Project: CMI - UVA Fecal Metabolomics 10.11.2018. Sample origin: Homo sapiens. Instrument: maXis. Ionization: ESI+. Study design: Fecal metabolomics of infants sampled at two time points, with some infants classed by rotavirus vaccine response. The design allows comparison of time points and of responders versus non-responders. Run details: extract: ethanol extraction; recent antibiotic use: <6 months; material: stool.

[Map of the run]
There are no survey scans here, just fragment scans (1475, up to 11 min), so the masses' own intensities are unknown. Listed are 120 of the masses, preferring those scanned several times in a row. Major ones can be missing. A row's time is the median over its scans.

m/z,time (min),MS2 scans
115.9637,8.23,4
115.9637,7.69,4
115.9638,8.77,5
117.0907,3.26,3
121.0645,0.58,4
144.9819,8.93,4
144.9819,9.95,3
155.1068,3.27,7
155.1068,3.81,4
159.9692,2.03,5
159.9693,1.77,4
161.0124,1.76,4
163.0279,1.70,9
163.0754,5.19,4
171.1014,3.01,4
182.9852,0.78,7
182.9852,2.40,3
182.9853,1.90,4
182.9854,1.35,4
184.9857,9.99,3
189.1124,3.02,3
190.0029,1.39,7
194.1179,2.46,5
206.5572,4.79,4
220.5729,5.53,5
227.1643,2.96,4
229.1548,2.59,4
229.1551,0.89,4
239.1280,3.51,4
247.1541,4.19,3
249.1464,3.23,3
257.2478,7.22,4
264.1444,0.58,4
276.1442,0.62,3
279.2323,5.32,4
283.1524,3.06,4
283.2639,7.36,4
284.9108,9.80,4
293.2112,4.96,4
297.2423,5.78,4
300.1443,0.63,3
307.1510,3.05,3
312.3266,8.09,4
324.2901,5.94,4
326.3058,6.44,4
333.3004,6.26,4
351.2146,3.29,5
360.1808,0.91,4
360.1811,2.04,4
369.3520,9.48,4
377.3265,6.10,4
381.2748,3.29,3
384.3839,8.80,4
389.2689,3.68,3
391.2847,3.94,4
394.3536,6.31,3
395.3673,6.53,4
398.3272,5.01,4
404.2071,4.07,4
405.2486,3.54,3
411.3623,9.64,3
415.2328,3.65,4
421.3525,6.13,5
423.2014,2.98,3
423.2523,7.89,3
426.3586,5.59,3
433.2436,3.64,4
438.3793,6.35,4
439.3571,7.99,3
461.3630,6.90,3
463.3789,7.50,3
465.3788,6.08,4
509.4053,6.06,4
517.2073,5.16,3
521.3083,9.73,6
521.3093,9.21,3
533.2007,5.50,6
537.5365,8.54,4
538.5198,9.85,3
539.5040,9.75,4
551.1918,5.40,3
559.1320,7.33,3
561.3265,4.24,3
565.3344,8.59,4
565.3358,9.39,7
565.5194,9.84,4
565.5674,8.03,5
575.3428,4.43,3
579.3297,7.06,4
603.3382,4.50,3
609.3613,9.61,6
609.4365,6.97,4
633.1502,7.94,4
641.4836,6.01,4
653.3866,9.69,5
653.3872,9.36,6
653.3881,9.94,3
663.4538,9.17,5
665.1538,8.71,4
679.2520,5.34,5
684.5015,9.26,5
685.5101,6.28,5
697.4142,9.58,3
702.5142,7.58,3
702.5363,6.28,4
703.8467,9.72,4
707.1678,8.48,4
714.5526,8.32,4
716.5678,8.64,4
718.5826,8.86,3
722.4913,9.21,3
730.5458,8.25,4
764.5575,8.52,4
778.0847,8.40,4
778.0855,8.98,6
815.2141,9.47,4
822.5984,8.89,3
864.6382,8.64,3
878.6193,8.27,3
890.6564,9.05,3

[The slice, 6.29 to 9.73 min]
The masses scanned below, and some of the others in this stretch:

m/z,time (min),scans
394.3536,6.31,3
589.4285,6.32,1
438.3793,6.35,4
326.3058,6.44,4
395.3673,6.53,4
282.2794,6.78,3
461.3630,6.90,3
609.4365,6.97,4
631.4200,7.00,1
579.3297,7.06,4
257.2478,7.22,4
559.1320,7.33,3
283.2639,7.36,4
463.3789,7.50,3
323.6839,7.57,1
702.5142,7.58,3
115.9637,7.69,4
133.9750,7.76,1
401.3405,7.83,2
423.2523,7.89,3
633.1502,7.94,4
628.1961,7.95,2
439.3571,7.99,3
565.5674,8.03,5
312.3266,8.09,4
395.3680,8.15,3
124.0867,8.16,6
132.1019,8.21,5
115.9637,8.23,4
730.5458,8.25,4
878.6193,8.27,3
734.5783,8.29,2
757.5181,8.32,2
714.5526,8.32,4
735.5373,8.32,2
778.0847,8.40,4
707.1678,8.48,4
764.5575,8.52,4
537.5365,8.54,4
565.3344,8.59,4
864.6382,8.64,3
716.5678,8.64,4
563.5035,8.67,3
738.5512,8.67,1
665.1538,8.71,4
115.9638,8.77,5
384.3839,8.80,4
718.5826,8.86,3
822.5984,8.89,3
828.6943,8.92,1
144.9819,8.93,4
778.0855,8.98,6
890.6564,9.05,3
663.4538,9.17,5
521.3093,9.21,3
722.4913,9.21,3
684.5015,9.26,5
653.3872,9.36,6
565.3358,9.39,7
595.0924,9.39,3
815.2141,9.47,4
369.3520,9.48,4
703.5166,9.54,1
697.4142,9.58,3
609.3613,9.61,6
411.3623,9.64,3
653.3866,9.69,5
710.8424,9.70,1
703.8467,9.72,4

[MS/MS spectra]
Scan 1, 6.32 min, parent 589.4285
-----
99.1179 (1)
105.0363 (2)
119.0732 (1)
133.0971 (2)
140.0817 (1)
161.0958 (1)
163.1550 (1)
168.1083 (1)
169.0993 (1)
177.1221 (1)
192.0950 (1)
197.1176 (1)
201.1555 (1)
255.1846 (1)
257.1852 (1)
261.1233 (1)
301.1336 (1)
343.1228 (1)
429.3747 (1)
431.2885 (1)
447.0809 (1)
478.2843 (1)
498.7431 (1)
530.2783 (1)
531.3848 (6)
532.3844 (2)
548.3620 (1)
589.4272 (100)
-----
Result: Low-mass fragments fit 163.1550 C6H19N4O+, 140.0817 C6H10N3O+, 133.0971 C5H13N2O2+.

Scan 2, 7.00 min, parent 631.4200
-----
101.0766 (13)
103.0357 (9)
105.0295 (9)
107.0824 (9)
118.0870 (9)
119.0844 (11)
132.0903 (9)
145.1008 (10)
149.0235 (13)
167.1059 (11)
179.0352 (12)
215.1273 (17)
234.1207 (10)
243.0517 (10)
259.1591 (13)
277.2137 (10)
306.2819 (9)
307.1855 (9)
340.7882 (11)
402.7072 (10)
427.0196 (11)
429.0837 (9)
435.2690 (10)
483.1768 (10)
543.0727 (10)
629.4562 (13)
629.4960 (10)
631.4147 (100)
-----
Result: Tentative composition C35H60NaO8+. Another ion of the same compound would help confirm this.

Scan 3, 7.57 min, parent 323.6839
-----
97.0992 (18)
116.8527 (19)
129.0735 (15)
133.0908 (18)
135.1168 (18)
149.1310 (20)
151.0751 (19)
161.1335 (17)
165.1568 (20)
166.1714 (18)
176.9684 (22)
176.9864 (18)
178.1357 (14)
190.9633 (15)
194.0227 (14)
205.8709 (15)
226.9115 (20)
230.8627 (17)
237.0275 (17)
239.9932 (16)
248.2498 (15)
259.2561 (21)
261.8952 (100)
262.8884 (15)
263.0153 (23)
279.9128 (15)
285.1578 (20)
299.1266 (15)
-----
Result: Unknown.

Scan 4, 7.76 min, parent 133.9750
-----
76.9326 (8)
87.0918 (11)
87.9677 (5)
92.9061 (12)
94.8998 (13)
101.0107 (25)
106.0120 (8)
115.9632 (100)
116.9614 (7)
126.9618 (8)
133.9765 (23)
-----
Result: Reads as inorganic or metal-containing ion. Estimated probability 0.65.

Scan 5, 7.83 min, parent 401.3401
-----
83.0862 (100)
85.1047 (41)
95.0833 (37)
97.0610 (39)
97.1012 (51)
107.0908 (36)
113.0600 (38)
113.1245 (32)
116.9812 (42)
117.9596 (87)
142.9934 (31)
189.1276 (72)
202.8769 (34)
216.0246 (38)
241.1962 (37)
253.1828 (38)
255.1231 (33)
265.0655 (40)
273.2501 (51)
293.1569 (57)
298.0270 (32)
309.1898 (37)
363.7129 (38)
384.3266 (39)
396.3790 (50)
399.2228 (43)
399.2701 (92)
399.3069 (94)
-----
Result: Low-mass fragments fit 113.0600 C6H9O2+, 97.1012 C7H13+.

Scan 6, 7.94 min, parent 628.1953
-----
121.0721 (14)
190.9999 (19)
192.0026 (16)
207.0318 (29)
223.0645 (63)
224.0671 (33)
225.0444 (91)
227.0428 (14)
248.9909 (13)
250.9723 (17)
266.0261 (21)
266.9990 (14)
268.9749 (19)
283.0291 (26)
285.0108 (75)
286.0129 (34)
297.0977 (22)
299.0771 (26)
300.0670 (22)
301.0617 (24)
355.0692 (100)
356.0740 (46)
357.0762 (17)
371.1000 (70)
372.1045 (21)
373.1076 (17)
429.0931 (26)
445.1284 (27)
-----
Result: Reads as siloxane background ion. A better scan would help confirm this. Estimated probability 0.93.

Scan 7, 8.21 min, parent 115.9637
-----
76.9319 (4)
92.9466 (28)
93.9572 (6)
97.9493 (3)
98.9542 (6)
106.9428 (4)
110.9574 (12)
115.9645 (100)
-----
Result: Reads as inorganic or metal-containing ion. Estimated probability 0.65.

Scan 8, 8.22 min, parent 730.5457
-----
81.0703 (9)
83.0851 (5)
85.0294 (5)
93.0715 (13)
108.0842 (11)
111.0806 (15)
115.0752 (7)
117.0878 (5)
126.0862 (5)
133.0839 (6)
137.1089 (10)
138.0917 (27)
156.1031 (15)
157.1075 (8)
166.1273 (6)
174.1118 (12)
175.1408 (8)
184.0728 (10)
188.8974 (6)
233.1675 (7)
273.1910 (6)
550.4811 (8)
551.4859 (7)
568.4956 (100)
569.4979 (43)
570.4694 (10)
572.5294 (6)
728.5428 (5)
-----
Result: Low-mass fragments fit 138.0917 C8H12NO+, 115.0752 C6H11O2+, 111.0806 C7H11O+, 83.0851 C6H11+, 81.0703 C6H9+.

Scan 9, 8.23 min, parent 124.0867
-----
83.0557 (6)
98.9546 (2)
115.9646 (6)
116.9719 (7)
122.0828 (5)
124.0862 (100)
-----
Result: The ion is C6H10N3+. A better scan would help confirm this.

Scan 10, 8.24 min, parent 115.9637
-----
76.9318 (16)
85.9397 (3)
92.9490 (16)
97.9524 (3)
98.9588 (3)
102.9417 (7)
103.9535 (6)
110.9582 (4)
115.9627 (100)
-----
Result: Reads as inorganic or metal-containing ion. Estimated probability 0.80.

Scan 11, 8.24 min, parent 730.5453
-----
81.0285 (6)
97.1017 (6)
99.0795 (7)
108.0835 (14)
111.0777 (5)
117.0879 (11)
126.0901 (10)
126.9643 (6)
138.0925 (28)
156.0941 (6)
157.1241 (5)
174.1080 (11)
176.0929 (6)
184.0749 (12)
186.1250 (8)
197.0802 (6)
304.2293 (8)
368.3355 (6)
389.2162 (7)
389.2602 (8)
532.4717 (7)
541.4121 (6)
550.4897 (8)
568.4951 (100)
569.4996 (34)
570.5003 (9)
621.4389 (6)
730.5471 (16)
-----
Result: Low-mass fragments fit 97.1017 C7H13+.

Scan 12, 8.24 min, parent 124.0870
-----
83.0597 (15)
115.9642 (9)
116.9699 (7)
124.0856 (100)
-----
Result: The ion is C6H10N3+. A better scan would help confirm this.

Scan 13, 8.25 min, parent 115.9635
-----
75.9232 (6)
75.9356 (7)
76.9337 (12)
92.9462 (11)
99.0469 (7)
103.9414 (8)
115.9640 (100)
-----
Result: Reads as inorganic or metal-containing ion. Estimated probability 0.65.

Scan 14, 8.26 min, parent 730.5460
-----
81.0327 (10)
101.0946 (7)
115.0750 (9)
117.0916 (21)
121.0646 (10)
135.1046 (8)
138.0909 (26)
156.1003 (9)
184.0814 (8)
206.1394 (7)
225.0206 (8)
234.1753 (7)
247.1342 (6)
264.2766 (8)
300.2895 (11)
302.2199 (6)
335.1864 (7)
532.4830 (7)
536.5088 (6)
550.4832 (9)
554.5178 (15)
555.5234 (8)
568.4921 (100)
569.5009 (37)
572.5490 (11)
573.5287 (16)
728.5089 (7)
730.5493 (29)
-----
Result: Losses from the precursor: C6H10O5 to 568.4921. Low-mass fragments fit 121.0646 C8H9O+, 117.0916 C6H13O2+.

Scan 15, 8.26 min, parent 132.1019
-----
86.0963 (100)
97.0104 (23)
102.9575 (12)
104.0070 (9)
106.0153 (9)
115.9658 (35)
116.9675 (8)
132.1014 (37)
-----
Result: Tentatively Leucine, CC(C)CC(N)C(=O)O or a related isomer (C6H13NO2, [M+H]+). Estimated probability 0.51. Likely class: Carboxylic acids and derivatives.
Assigned peaks:
86.0963 C5H12N+ loss of CH2O2
132.1014 precursor

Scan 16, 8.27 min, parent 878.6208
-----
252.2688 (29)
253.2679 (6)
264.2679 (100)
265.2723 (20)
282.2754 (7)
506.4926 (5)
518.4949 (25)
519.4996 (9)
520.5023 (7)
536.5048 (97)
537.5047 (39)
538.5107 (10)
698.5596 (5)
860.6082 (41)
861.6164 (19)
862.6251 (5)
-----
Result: Tentatively the lipid Hex2Cer 34:1;O3 (C46H87NO14, [M+H]+). Estimated probability 0.88.
Assigned peaks:
252.2688 C17H34N+
264.2679 C18H34N+
506.4926 C33H64NO2+
518.4949 C34H64NO2+
536.5048 C34H66NO3+
698.5596 C40H76NO8+
860.6082 C46H86NO13+ loss of H2O
861.6164 C46H87NO13+•

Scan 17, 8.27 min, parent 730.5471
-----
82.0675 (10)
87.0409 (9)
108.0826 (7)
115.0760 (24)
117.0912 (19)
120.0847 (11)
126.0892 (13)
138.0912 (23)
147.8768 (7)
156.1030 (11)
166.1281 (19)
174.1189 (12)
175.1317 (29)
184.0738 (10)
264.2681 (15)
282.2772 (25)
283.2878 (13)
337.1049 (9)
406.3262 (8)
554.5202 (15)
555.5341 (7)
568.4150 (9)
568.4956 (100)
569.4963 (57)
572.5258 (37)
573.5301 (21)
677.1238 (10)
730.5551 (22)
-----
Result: Losses from the precursor: C6H10O5 to 568.4956. Low-mass fragments fit 138.0912 C8H12NO+, 117.0912 C6H13O2+, 115.0760 C6H11O2+.

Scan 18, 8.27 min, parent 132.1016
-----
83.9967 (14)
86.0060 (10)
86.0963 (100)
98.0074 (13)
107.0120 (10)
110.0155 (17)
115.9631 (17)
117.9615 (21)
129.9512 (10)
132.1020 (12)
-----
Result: C6H14NO2+; most likely C6H13NO2 as [M+H]+. No structure assigned. Estimated probability 0.88.
Structure candidates for C6H13NO2 [M+H]+, most likely first:
Isoleucine, CCC(C)C(N)C(=O)O (0.17)
Leucine, CC(C)CC(N)C(=O)O (0.03)
something else (0.80)
Assigned peaks:
86.0963 C5H12N+ loss of CH2O2
132.1020 precursor

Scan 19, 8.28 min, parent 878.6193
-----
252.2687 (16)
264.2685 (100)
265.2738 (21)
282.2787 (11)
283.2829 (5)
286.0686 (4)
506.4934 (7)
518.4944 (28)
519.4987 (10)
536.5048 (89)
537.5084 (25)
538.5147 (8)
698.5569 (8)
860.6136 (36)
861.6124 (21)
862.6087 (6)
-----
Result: Tentatively the lipid Hex2Cer 34:1;O3 (C46H87NO14, [M+H]+). Estimated probability 0.88.
Assigned peaks:
252.2687 C17H34N+
264.2685 C18H34N+
282.2787 C18H36NO+
506.4934 C33H64NO2+
518.4944 C34H64NO2+
536.5048 C34H66NO3+
698.5569 C40H76NO8+

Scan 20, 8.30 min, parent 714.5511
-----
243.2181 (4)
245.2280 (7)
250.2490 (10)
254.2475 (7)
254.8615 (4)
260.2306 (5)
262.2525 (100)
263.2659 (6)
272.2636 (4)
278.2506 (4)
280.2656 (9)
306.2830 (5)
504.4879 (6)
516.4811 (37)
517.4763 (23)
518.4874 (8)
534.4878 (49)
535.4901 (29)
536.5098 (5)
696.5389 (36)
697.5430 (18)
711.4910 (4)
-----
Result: Tentatively the lipid HexCer 34:2;O3 (C40H75NO9, [M+H]+). Estimated probability 0.58.
Assigned peaks:
254.2475 C16H32NO+
262.2525 C18H32N+
517.4763 C38H61+
534.4878 C34H64NO3+
696.5389 C40H74NO8+ loss of H2O

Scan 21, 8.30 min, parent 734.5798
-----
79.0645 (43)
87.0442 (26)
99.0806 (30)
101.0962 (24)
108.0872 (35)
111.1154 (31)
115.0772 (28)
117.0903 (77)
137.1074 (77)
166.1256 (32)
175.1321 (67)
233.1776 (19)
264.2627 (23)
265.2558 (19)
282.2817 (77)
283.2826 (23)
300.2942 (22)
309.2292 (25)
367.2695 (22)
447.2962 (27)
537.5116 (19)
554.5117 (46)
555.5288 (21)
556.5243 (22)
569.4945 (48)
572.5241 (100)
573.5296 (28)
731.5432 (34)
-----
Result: C40H80NO10+; most likely C40H79NO10 as [M+H]+. No structure assigned.

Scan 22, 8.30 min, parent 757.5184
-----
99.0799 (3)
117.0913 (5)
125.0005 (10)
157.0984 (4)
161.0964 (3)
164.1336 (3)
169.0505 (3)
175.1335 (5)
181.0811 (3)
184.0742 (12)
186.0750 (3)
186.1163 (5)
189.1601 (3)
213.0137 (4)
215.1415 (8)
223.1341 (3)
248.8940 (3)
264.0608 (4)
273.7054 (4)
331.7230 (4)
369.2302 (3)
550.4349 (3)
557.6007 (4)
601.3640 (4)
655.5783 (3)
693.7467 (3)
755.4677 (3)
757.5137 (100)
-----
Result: Low-mass fragments fit 117.0913 C6H13O2+.

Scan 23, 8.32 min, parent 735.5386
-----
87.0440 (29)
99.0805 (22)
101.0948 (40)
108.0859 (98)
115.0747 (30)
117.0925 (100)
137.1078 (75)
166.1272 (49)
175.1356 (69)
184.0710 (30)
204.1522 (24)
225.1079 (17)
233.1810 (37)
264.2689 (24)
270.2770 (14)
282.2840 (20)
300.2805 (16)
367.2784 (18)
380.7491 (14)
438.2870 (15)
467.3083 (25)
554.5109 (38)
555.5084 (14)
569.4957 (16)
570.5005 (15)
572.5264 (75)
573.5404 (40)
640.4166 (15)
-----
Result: Low-mass fragments fit 137.1078 C8H13N2+, 99.0805 C6H11O+, 87.0440 C4H7O2+.

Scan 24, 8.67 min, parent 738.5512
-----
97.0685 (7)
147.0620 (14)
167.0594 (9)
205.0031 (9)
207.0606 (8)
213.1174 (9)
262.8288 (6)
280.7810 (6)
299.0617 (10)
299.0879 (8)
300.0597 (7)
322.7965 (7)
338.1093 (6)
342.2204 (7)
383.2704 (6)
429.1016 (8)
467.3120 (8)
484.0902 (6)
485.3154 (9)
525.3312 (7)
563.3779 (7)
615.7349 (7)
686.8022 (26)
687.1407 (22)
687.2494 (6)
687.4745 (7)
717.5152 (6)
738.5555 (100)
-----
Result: No confident match or formula.

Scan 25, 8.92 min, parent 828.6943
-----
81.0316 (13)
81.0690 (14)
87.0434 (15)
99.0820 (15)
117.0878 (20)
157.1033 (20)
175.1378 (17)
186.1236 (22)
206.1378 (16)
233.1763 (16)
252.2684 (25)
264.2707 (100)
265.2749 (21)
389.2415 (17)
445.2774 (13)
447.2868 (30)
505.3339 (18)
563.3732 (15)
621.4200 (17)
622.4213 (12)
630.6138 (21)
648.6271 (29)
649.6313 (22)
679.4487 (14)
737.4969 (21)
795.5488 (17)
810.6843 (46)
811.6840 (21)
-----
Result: Tentative composition C48H94NO9+.

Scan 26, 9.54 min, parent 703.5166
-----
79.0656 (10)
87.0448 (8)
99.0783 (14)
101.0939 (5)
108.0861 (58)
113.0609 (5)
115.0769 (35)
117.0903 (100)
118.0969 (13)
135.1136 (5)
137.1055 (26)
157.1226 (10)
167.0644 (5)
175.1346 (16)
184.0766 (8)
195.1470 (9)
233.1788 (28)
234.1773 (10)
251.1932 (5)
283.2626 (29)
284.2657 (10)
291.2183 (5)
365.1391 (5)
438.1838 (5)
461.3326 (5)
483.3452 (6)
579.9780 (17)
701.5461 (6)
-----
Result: Low-mass fragments fit 157.1226 C9H17O2+, 118.0969 C4H12N3O+.

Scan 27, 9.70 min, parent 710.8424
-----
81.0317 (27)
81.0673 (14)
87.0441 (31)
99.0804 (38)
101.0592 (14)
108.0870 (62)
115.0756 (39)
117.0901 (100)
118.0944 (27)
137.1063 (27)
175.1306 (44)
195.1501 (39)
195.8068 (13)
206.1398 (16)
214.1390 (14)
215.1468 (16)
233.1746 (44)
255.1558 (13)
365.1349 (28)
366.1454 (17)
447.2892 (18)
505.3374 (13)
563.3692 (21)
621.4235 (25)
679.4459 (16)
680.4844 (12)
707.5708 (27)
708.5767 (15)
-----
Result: Low-mass fragments fit 115.0756 C6H11O2+, 99.0804 C6H11O+, 87.0441 C4H7O2+.

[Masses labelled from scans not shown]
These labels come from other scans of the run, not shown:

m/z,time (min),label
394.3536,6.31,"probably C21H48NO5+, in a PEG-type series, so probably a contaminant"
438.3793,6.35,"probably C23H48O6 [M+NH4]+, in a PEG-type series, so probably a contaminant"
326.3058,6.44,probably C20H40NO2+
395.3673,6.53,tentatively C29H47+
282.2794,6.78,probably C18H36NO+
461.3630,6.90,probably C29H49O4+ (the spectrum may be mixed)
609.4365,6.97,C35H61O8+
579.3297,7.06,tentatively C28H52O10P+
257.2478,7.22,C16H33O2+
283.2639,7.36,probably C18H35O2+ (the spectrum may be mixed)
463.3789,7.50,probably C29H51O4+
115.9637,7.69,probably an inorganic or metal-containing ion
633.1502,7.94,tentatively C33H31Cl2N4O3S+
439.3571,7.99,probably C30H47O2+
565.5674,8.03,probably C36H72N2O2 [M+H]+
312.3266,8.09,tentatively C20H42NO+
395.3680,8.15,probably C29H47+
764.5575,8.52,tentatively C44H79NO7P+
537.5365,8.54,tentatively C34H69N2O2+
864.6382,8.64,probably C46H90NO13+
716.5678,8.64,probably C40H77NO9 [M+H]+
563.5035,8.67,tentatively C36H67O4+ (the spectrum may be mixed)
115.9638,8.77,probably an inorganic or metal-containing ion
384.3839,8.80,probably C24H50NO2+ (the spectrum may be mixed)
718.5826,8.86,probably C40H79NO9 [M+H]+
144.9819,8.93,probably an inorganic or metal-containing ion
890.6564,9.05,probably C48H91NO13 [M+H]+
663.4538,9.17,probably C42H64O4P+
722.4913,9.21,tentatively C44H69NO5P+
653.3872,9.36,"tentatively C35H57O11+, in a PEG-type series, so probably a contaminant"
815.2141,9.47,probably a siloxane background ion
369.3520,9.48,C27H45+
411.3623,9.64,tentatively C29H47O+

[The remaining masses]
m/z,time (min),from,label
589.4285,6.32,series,"likely an ethoxylated polymer, in a series with steps of C2H4O"
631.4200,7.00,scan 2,tentatively C35H60NaO8+
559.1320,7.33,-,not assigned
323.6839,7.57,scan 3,not assigned
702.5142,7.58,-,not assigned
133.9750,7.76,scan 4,probably an inorganic or metal-containing ion
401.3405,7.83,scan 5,not assigned
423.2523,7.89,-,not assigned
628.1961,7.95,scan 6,probably a siloxane background ion
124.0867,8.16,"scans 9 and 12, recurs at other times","probably C6H10N3+ (perhaps background, or a peak's tail)"
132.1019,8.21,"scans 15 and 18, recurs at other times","tentatively Leucine or an isomer, C6H13NO2 [M+H]+ (perhaps background, or a peak's tail)"
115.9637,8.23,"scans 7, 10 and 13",probably an inorganic or metal-containing ion
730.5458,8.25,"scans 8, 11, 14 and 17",not assigned
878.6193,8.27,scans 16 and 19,"tentatively Hex2Cer 34:1;O3, C46H87NO14 [M+H]+"
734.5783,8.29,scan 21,probably C40H79NO10 [M+H]+
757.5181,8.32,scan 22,not assigned
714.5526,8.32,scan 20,"tentatively HexCer 34:2;O3, C40H75NO9 [M+H]+"
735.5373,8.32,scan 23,not assigned
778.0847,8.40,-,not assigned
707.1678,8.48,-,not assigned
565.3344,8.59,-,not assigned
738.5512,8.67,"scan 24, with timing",probably [M+Na]+ of the molecule that gives 716.5678 (C40H77NO9)
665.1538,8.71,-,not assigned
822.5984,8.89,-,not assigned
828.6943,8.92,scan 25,tentatively C48H94NO9+
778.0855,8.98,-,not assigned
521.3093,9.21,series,"likely an ethoxylated polymer, in a series with steps of C2H4O"
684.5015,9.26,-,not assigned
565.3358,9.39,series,"likely an ethoxylated polymer, in a series with steps of C2H4O"
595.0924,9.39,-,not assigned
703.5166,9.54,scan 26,not assigned
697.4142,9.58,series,"likely an ethoxylated polymer, in a series with steps of C2H4O"
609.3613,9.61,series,"likely an ethoxylated polymer, in a series with steps of C2H4O"
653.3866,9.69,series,"likely an ethoxylated polymer, in a series with steps of C2H4O"
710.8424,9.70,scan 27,not assigned
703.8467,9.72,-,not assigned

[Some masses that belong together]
- At 8.64 min, 2 masses probably come from one molecule, C40H77NO9: 716.5678 [M+H]+ and 738.5512 [M+Na]+.